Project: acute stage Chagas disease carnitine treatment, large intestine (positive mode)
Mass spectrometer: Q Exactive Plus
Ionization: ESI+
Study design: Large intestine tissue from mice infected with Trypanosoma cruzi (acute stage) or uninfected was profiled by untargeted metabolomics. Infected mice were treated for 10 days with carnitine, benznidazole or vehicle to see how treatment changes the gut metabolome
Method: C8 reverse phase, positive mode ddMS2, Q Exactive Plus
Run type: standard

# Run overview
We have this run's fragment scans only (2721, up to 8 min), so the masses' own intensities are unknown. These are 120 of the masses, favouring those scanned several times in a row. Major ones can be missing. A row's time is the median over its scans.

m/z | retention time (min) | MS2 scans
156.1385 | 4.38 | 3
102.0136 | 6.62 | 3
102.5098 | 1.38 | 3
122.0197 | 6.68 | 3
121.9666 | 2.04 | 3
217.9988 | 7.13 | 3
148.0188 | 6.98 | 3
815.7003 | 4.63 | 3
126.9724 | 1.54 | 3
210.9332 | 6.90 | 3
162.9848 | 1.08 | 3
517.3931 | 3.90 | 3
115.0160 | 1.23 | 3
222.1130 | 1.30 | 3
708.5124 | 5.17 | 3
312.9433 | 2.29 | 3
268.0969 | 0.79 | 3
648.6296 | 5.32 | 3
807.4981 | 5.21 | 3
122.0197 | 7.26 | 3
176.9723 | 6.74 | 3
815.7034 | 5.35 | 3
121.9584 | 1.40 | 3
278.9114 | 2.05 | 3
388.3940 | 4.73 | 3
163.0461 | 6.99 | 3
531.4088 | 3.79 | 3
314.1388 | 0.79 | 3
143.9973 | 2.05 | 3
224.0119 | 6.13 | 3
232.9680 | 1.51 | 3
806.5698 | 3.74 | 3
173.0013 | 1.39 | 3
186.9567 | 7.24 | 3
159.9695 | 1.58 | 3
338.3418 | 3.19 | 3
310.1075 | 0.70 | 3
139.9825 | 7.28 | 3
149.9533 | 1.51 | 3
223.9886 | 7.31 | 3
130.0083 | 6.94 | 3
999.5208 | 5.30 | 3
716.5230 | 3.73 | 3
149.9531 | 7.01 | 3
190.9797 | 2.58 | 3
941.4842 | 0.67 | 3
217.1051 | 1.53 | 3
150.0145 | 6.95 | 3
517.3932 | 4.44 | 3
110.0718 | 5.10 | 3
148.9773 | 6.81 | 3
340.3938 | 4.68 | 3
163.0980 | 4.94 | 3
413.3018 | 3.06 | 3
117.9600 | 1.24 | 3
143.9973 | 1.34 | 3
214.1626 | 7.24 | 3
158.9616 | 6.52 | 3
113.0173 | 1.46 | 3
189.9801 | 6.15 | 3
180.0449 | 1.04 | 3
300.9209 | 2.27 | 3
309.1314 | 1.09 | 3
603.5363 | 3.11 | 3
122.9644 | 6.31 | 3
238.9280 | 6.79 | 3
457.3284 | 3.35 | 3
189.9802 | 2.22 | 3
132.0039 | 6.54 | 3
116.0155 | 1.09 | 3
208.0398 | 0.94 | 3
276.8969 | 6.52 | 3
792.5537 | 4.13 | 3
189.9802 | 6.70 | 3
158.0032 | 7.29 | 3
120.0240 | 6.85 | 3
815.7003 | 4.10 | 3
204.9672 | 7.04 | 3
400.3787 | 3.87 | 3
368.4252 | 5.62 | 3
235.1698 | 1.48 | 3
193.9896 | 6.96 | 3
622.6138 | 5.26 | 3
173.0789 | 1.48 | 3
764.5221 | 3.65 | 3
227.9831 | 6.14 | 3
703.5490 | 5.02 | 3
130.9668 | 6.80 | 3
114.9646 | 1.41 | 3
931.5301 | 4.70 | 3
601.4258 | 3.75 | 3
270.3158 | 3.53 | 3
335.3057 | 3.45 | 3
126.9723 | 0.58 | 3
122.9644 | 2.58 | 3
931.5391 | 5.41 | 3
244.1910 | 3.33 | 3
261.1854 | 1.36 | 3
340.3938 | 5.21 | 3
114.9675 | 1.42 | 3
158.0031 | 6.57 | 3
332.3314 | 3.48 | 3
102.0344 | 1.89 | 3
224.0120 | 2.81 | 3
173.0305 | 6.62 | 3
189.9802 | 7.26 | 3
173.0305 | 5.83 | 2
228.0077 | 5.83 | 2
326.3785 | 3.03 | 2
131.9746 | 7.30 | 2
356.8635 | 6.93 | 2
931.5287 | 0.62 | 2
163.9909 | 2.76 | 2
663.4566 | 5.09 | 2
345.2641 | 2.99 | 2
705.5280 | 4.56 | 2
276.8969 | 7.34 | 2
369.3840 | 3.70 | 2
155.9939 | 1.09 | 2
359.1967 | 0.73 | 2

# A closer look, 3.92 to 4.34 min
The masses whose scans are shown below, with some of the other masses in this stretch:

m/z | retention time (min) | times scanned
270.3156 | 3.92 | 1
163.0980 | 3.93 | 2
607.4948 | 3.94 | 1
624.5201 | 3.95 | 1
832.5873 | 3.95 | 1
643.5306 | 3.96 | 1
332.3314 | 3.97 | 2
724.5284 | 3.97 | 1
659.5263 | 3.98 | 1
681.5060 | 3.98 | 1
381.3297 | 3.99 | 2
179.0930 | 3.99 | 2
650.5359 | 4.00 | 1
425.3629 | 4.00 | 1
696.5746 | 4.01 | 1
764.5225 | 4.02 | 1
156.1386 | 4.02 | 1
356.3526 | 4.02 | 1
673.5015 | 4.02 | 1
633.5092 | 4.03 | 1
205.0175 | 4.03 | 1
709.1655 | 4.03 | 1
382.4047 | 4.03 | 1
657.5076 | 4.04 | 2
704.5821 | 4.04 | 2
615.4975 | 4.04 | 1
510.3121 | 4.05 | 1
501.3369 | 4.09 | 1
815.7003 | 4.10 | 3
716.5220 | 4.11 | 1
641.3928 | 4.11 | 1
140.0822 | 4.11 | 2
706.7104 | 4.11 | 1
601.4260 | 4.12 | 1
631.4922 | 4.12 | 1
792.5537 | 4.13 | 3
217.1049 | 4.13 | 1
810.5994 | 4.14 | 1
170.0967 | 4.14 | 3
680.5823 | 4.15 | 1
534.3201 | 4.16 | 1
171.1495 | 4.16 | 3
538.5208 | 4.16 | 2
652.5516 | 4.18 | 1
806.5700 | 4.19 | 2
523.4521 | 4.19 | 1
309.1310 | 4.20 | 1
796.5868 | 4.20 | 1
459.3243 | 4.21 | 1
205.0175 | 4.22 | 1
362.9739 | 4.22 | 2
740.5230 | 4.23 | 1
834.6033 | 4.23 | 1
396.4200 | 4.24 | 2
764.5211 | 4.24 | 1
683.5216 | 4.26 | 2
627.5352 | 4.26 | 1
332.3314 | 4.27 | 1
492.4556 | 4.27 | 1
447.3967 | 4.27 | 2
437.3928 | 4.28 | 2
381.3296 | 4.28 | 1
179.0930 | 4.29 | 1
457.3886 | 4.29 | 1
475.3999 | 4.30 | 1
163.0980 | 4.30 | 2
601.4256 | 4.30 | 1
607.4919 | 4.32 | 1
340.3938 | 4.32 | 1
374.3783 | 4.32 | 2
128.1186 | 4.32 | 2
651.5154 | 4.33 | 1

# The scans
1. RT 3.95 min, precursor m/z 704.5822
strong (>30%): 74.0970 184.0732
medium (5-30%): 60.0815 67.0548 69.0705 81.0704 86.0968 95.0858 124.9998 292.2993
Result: Low-mass fragments fit 95.0858 C7H11+, 86.0968 C5H12N+, 81.0704 C6H9+, 74.0970 C4H12N+, 69.0705 C5H9+, 67.0548 C5H7+, 60.0815 C3H10N+. Formula: undetermined. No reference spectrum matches.

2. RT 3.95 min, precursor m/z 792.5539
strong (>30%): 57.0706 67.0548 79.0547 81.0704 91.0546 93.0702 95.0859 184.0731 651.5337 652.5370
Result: Ion formula probably C45H79NO8P+.
Peaks: 57.0706 C4H9+ | 67.0548 C5H7+ | 79.0547 C6H7+ | 81.0704 C6H9+ | 91.0546 C7H7+ | 93.0702 C7H9+ | 95.0859 C7H11+ | 184.0731 C5H15NO4P+

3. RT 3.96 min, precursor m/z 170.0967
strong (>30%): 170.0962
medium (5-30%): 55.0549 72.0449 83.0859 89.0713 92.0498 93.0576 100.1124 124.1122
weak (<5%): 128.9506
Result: Composition C12H12N+; not identified further.

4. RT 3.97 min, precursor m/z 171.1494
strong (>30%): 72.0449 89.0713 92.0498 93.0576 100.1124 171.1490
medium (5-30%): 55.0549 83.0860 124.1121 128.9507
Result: Ion C9H19N2O+, likely [M+H]+ of C9H18N2O; structure open.
Peaks: 55.0549 C4H7+ loss of C5H12N2O | 72.0449 C3H6NO+ loss of C6H13N | 83.0860 C6H11+ loss of C3H8N2O | 89.0713 C3H9N2O+ loss of C6H10 | 92.0498 C6H6N+ | 93.0576 C6H7N+• | 100.1124 C6H14N+ loss of C3H5NO | 124.1121 C8H14N+ loss of CH5NO | 171.1490 C9H19N2O+ precursor

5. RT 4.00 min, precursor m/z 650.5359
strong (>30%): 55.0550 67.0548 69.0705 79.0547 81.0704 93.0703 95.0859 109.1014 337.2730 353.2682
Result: Ion formula probably C39H72NO6+.
Peaks: 55.0550 C4H7+ | 67.0548 C5H7+ | 69.0705 C5H9+ | 79.0547 C6H7+ | 81.0704 C6H9+ | 93.0703 C7H9+ | 95.0859 C7H11+ | 109.1014 C8H13+ | 337.2730 C21H37O3+ | 353.2682 C21H37O4+

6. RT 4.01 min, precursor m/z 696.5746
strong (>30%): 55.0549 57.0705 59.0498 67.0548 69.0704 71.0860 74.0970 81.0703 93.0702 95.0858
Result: Low-mass fragments fit 95.0858 C7H11+, 93.0702 C7H9+, 81.0703 C6H9+, 74.0970 C4H12N+, 71.0860 C5H11+, 69.0704 C5H9+, 67.0548 C5H7+, 59.0498 C3H7O+, 57.0705 C4H9+, 55.0549 C4H7+. Formula: undetermined. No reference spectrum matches.

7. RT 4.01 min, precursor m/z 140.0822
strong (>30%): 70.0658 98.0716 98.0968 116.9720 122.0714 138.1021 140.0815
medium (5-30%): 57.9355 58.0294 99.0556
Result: Ion C6H10N3O+, likely [M+H]+ of C6H9N3O; structure open.
Peaks: 58.0294 C2H4NO+ loss of C4H6N2 | 70.0658 C4H8N+ loss of C2H2N2O | 98.0716 C4H8N3+ loss of C2H2O | 99.0556 C4H7N2O+ loss of C2H3N | 122.0714 C6H8N3+ loss of H2O | 140.0815 C6H10N3O+ precursor

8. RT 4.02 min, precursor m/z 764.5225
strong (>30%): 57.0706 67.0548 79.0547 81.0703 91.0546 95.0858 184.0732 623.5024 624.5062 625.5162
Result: Composition C43H75NO8P+; not identified further.
Peaks: 57.0706 C4H9+ | 67.0548 C5H7+ | 79.0547 C6H7+ | 81.0703 C6H9+ | 91.0546 C7H7+ | 95.0858 C7H11+ | 184.0732 C5H15NO4P+

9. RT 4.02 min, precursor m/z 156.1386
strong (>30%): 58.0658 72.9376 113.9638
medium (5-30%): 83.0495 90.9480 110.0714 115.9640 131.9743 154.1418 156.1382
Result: Likely Triacetonamine, CC1(C)CC(=O)CC(C)(C)N1 (C9H17NO, [M+H]+).
Peaks: 58.0658 C3H8N+ loss of C6H10O | 83.0495 C5H7O+ loss of C4H11N | 156.1382 C9H18NO+ precursor
Structure candidates for C9H17NO [M+H]+, most likely first: Triacetonamine, CC1(C)CC(=O)CC(C)(C)N1 (0.83) | none of these (0.17)

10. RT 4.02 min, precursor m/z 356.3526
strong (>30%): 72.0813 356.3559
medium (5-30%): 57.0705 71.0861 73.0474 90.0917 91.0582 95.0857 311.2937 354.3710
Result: Low-mass fragments fit 95.0857 C7H11+, 90.0917 C4H12NO+, 72.0813 C4H10N+, 71.0861 C5H11+, 57.0705 C4H9+. Formula candidates: C22H46NO2+, score 0.41. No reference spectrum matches.

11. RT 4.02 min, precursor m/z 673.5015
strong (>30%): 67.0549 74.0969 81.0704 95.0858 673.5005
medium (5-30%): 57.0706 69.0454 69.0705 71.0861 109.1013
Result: Ion formula probably C39H70NaO7+. This ion alone may not settle the call.
Peaks: 57.0706 C4H9+ | 67.0549 C5H7+ | 69.0705 C5H9+ | 71.0861 C5H11+ | 81.0704 C6H9+ | 95.0858 C7H11+ | 109.1013 C8H13+ | 673.5005 C39H70NaO7+ precursor

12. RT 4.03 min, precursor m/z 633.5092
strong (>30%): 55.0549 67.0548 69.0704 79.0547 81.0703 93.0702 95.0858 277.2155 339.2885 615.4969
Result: Ion formula probably C39H69O6+.
Peaks: 55.0549 C4H7+ | 67.0548 C5H7+ | 69.0704 C5H9+ | 79.0547 C6H7+ | 81.0703 C6H9+ | 93.0702 C7H9+ | 95.0858 C7H11+

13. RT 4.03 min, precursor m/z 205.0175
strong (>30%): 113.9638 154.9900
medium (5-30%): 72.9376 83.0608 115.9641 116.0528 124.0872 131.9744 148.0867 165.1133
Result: Reads as iron adduct ion (FeC7H9N4+).

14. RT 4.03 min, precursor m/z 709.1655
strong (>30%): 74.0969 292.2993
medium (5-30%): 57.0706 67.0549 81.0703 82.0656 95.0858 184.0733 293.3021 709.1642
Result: Low-mass fragments fit 95.0858 C7H11+, 82.0656 C5H8N+, 81.0703 C6H9+, 74.0969 C4H12N+, 67.0549 C5H7+, 57.0706 C4H9+. Formula: undetermined. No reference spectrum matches.

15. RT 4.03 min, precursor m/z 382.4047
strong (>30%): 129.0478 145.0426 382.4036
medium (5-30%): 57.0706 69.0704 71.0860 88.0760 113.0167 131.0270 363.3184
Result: Low-mass fragments fit 88.0760 C4H10NO+, 71.0860 C5H11+, 69.0704 C5H9+, 57.0706 C4H9+. Formula: undetermined. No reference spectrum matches.

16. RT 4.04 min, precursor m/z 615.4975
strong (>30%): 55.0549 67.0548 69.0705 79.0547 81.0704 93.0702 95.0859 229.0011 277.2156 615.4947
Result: Low-mass fragments fit 95.0859 C7H11+, 93.0702 C7H9+, 81.0704 C6H9+, 79.0547 C6H7+, 69.0705 C5H9+, 67.0548 C5H7+, 55.0549 C4H7+. Formula candidates: C34H67N2O7+, score 0.14. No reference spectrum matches.

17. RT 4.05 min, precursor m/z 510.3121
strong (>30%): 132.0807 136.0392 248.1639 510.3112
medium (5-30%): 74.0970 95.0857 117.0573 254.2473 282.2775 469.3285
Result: Ion C33H40N3O2+, likely [M+H]+ of C33H39N3O2; structure open.
Peaks: 74.0970 C4H12N+ | 95.0857 C7H11+ | 117.0573 C8H7N+• | 132.0807 C9H10N+ | 136.0392 C7H6NO2+ | 510.3112 C33H40N3O2+ precursor

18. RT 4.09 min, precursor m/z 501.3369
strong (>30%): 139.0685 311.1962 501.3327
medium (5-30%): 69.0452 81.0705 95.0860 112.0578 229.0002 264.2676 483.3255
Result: Losses from the precursor: H2O to 483.3255. Low-mass fragments fit 95.0860 C7H11+, 81.0705 C6H9+, 69.0452 C3H5N2+. Formula: undetermined. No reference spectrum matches.

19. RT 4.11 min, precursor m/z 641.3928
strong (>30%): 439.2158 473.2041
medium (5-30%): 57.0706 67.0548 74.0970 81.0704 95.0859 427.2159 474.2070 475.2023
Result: Low-mass fragments fit 95.0859 C7H11+, 81.0704 C6H9+, 74.0970 C4H12N+, 67.0548 C5H7+, 57.0706 C4H9+. Formula: undetermined. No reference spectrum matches.

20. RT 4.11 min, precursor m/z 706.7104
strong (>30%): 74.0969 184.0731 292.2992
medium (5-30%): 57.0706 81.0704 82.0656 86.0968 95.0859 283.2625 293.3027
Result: Low-mass fragments fit 95.0859 C7H11+, 86.0968 C5H12N+, 82.0656 C5H8N+, 81.0704 C6H9+, 74.0969 C4H12N+, 57.0706 C4H9+. Formula: undetermined. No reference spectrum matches.

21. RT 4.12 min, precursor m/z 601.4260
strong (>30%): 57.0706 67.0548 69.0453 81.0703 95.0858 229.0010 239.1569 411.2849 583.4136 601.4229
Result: Low-mass fragments fit 95.0858 C7H11+, 81.0703 C6H9+, 69.0453 C3H5N2+, 67.0548 C5H7+, 57.0706 C4H9+. Formula: undetermined. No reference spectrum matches.

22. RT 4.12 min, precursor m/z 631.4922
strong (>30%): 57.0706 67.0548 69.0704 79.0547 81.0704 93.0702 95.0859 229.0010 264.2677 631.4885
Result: Low-mass fragments fit 95.0859 C7H11+, 93.0702 C7H9+, 81.0704 C6H9+, 79.0547 C6H7+, 69.0704 C5H9+, 67.0548 C5H7+, 57.0706 C4H9+. Formula: undetermined. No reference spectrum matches.

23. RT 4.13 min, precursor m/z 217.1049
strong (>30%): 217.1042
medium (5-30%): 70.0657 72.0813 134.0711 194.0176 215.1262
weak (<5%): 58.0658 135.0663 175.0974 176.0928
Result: Low-mass fragments fit 134.0711 C7H8N3+, 72.0813 C4H10N+, 70.0657 C4H8N+, 58.0658 C3H8N+. Formula: undetermined. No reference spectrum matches.

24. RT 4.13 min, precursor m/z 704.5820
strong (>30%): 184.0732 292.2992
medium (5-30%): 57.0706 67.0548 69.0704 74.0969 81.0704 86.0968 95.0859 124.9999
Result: Low-mass fragments fit 95.0859 C7H11+, 86.0968 C5H12N+, 81.0704 C6H9+, 74.0969 C4H12N+, 69.0704 C5H9+, 67.0548 C5H7+, 57.0706 C4H9+. Formula: undetermined. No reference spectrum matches.

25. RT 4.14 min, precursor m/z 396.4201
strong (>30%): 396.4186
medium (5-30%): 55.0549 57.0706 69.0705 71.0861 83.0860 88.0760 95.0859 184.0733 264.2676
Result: Low-mass fragments fit 95.0859 C7H11+, 88.0760 C4H10NO+, 83.0860 C6H11+, 71.0861 C5H11+, 69.0705 C5H9+, 57.0706 C4H9+, 55.0549 C4H7+. Formula: undetermined. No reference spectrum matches.

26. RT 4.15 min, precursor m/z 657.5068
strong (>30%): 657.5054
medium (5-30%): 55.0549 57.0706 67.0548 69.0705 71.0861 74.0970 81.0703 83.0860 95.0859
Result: Composition C39H70NaO6+; not identified further. Likely class: Glycerolipids.
Peaks: 55.0549 C4H7+ | 57.0706 C4H9+ | 67.0548 C5H7+ | 69.0705 C5H9+ | 71.0861 C5H11+ | 81.0703 C6H9+ | 83.0860 C6H11+ | 95.0859 C7H11+ | 657.5054 C39H70NaO6+ precursor

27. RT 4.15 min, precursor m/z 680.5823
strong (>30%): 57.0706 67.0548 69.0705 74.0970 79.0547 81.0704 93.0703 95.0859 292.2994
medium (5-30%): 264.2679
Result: Ion formula probably C41H78NO6+.
Peaks: 57.0706 C4H9+ | 67.0548 C5H7+ | 69.0705 C5H9+ | 79.0547 C6H7+ | 81.0704 C6H9+ | 93.0703 C7H9+ | 95.0859 C7H11+ | 292.2994 C20H38N+

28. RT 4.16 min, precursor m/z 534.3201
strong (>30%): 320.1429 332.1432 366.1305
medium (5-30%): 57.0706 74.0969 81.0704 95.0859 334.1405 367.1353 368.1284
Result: Low-mass fragments fit 95.0859 C7H11+, 81.0704 C6H9+, 74.0969 C4H12N+, 57.0706 C4H9+. Formula: undetermined. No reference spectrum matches.

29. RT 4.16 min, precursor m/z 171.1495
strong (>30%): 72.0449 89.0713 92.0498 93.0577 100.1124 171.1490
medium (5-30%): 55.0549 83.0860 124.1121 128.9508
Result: Ion C9H19N2O+, likely [M+H]+ of C9H18N2O; structure open.
Peaks: 55.0549 C4H7+ loss of C5H12N2O | 72.0449 C3H6NO+ loss of C6H13N | 83.0860 C6H11+ loss of C3H8N2O | 89.0713 C3H9N2O+ loss of C6H10 | 92.0498 C6H6N+ | 93.0577 C6H7N+• | 100.1124 C6H14N+ loss of C3H5NO | 124.1121 C8H14N+ loss of CH5NO | 171.1490 C9H19N2O+ precursor
Structure candidates for C9H18N2O [M+H]+, most likely first: 3-Cyclohexyl-1,1-dimethylurea, CN(C)C(=O)NC1CCCCC1 (0.31) | none of these (0.69)

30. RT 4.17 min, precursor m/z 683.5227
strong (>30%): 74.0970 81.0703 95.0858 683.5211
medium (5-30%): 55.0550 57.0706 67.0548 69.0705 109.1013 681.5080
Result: Low-mass fragments fit 109.1013 C8H13+, 95.0858 C7H11+, 81.0703 C6H9+, 74.0970 C4H12N+, 69.0705 C5H9+, 67.0548 C5H7+, 57.0706 C4H9+, 55.0550 C4H7+. Formula candidates: C38H71N2O8+, score 0.13. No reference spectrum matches.

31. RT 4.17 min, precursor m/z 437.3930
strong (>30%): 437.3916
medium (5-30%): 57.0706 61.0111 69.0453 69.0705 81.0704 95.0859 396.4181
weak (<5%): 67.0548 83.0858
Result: Low-mass fragments fit 95.0859 C7H11+, 83.0858 C6H11+, 81.0704 C6H9+, 69.0705 C5H9+, 69.0453 C3H5N2+, 67.0548 C5H7+, 57.0706 C4H9+. Formula candidates: C27H53N2S+, score 0.36. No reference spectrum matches.

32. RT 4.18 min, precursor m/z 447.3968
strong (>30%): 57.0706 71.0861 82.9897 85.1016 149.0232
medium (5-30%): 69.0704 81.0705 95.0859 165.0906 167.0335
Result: Low-mass fragments fit 95.0859 C7H11+, 85.1016 C6H13+, 81.0705 C6H9+, 71.0861 C5H11+, 69.0704 C5H9+, 57.0706 C4H9+. Formula: undetermined. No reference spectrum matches.

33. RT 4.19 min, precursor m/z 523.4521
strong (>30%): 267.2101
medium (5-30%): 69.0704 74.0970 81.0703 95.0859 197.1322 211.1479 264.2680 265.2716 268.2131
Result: Composition C36H59O2+; not identified further.
Peaks: 69.0704 C5H9+ | 81.0703 C6H9+ | 95.0859 C7H11+ | 197.1322 C15H17+ | 211.1479 C16H19+
Structure candidates, most likely first: CCCCCCCCCCCCCCCC(=O)OCC=C(C)C=CC=C(C)C#CC1=C(C)CCCC1(C)C as [M+H]+ (in silico) (0.07) | CCCCCCCCCCCCCCCC(=O)OCC=C(C)C(O)C#CC(C)=CCC1=C(C)CCCC1(C)C as [M+H-H2O]+ (0.03) | none of these (0.90)

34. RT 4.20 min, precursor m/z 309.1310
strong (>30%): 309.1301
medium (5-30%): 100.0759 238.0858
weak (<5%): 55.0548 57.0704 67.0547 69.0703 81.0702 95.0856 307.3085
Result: Low-mass fragments fit 100.0759 C5H10NO+, 95.0856 C7H11+, 81.0702 C6H9+, 69.0703 C5H9+, 67.0547 C5H7+, 57.0704 C4H9+, 55.0548 C4H7+. Formula: undetermined. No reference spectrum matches.

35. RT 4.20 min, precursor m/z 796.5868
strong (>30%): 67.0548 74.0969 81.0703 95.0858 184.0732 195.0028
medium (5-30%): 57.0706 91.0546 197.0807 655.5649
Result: Ion formula probably C45H83NO8P+.
Peaks: 57.0706 C4H9+ | 67.0548 C5H7+ | 74.0969 C4H12N+ | 81.0703 C6H9+ | 91.0546 C7H7+ | 95.0858 C7H11+ | 184.0732 C5H15NO4P+ | 197.0807 C10H13O4+ | 655.5649 C43H75O4+ loss of C2H8NO4P

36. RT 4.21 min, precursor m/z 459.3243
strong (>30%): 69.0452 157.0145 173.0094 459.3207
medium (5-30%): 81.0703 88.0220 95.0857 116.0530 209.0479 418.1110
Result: Low-mass fragments fit 95.0857 C7H11+, 81.0703 C6H9+, 69.0452 C3H5N2+. Formula: undetermined. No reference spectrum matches.

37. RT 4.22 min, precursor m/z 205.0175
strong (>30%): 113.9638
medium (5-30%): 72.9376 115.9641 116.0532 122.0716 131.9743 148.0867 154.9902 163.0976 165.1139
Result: Formula: undetermined. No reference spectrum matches.

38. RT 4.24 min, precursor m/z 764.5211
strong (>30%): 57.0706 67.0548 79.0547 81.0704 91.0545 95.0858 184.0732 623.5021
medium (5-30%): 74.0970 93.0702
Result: Composition C43H75NO8P+; not identified further. Likely class: Glycerophospholipids.
Peaks: 57.0706 C4H9+ | 67.0548 C5H7+ | 74.0970 C4H12N+ | 79.0547 C6H7+ | 81.0704 C6H9+ | 91.0545 C7H7+ | 93.0702 C7H9+ | 95.0858 C7H11+ | 184.0732 C5H15NO4P+

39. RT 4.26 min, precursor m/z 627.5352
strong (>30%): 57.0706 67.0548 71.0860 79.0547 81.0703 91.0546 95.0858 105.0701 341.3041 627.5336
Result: Ion formula probably C41H71O4+.
Peaks: 57.0706 C4H9+ | 67.0548 C5H7+ | 71.0860 C5H11+ | 79.0547 C6H7+ | 81.0703 C6H9+ | 91.0546 C7H7+ | 95.0858 C7H11+ | 105.0701 C8H9+ | 627.5336 C41H71O4+ precursor

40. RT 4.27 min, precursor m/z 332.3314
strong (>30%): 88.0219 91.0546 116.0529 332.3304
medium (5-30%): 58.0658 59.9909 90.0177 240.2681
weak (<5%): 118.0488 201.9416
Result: [M]+ of C23H42N; probably Benzyl-dimethyl-tetradecylammonium, CCCCCCCCCCCCCC[N+](C)(C)Cc1ccccc1 or a near isomer.

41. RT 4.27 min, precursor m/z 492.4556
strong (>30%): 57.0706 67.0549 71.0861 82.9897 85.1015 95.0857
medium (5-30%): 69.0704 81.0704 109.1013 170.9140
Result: Low-mass fragments fit 109.1013 C8H13+, 95.0857 C7H11+, 85.1015 C6H13+, 81.0704 C6H9+, 71.0861 C5H11+, 69.0704 C5H9+, 67.0549 C5H7+, 57.0706 C4H9+. Formula: undetermined. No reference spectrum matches.

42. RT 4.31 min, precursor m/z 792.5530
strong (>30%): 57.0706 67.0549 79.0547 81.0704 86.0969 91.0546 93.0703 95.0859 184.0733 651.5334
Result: Ion formula probably C45H79NO8P+.
Peaks: 57.0706 C4H9+ | 67.0549 C5H7+ | 79.0547 C6H7+ | 81.0704 C6H9+ | 86.0969 C5H12N+ | 91.0546 C7H7+ | 93.0703 C7H9+ | 95.0859 C7H11+ | 184.0733 C5H15NO4P+

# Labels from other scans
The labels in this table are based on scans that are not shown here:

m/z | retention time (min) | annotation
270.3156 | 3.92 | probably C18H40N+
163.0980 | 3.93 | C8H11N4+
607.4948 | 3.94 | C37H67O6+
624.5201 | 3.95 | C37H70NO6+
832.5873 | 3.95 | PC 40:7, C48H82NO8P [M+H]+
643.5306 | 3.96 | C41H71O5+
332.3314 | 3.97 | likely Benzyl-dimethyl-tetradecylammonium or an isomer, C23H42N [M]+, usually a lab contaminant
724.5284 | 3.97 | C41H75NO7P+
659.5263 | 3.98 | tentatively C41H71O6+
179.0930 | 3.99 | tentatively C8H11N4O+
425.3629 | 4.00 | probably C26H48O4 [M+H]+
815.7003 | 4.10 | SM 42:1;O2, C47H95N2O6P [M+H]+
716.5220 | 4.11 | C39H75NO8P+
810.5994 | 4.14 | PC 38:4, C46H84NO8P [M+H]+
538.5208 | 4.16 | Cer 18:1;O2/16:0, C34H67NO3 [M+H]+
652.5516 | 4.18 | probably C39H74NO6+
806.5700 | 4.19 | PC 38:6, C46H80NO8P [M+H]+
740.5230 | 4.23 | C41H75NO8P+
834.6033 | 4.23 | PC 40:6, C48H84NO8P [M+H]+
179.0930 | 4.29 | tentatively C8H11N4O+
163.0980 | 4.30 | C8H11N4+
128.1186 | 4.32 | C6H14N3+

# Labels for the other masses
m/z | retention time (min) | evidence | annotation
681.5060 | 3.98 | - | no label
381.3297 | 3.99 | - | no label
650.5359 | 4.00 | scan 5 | tentatively C39H72NO6+
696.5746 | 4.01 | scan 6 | no label
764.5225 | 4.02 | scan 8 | C43H75NO8P+
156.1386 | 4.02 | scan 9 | likely Triacetonamine, C9H17NO [M+H]+, usually a lab contaminant
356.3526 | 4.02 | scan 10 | no label
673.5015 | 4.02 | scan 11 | tentatively C39H70NaO7+
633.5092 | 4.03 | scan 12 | tentatively C39H69O6+
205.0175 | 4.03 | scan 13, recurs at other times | probably an iron adduct ion (perhaps background, or a peak's tail)
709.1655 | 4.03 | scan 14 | no label
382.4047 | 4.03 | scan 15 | no label
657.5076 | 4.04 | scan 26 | C39H70NaO6+
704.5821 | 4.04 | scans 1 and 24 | no label
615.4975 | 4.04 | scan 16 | no label
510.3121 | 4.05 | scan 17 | probably C33H39N3O2 [M+H]+
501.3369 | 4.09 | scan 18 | no label
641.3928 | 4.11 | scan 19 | no label
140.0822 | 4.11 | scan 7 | probably C6H9N3O [M+H]+
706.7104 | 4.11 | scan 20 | no label
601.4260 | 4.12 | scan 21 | no label
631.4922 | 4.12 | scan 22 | no label
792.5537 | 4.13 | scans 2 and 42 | tentatively C45H79NO8P+
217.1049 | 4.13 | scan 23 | no label
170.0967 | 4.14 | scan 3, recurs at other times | probably C12H12N+ (perhaps background, or a peak's tail)
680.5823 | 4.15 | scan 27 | tentatively C41H78NO6+
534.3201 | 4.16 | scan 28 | no label
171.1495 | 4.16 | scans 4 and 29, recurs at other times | probably C9H18N2O [M+H]+ (perhaps background, or a peak's tail)
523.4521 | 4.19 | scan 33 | C36H59O2+
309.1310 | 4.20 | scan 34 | no label
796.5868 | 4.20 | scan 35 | tentatively C45H83NO8P+
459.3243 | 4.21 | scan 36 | no label
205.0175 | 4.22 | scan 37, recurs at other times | no label (perhaps background, or a peak's tail)
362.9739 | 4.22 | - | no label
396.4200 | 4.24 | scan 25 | no label
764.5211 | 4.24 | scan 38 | C43H75NO8P+
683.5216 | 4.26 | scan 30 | no label
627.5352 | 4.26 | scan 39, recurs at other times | tentatively C41H71O4+ (perhaps background, or a peak's tail)
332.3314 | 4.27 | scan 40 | likely Benzyl-dimethyl-tetradecylammonium or an isomer, C23H42N [M]+, usually a lab contaminant
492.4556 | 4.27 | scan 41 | no label
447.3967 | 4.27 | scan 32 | no label
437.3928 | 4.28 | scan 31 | no label
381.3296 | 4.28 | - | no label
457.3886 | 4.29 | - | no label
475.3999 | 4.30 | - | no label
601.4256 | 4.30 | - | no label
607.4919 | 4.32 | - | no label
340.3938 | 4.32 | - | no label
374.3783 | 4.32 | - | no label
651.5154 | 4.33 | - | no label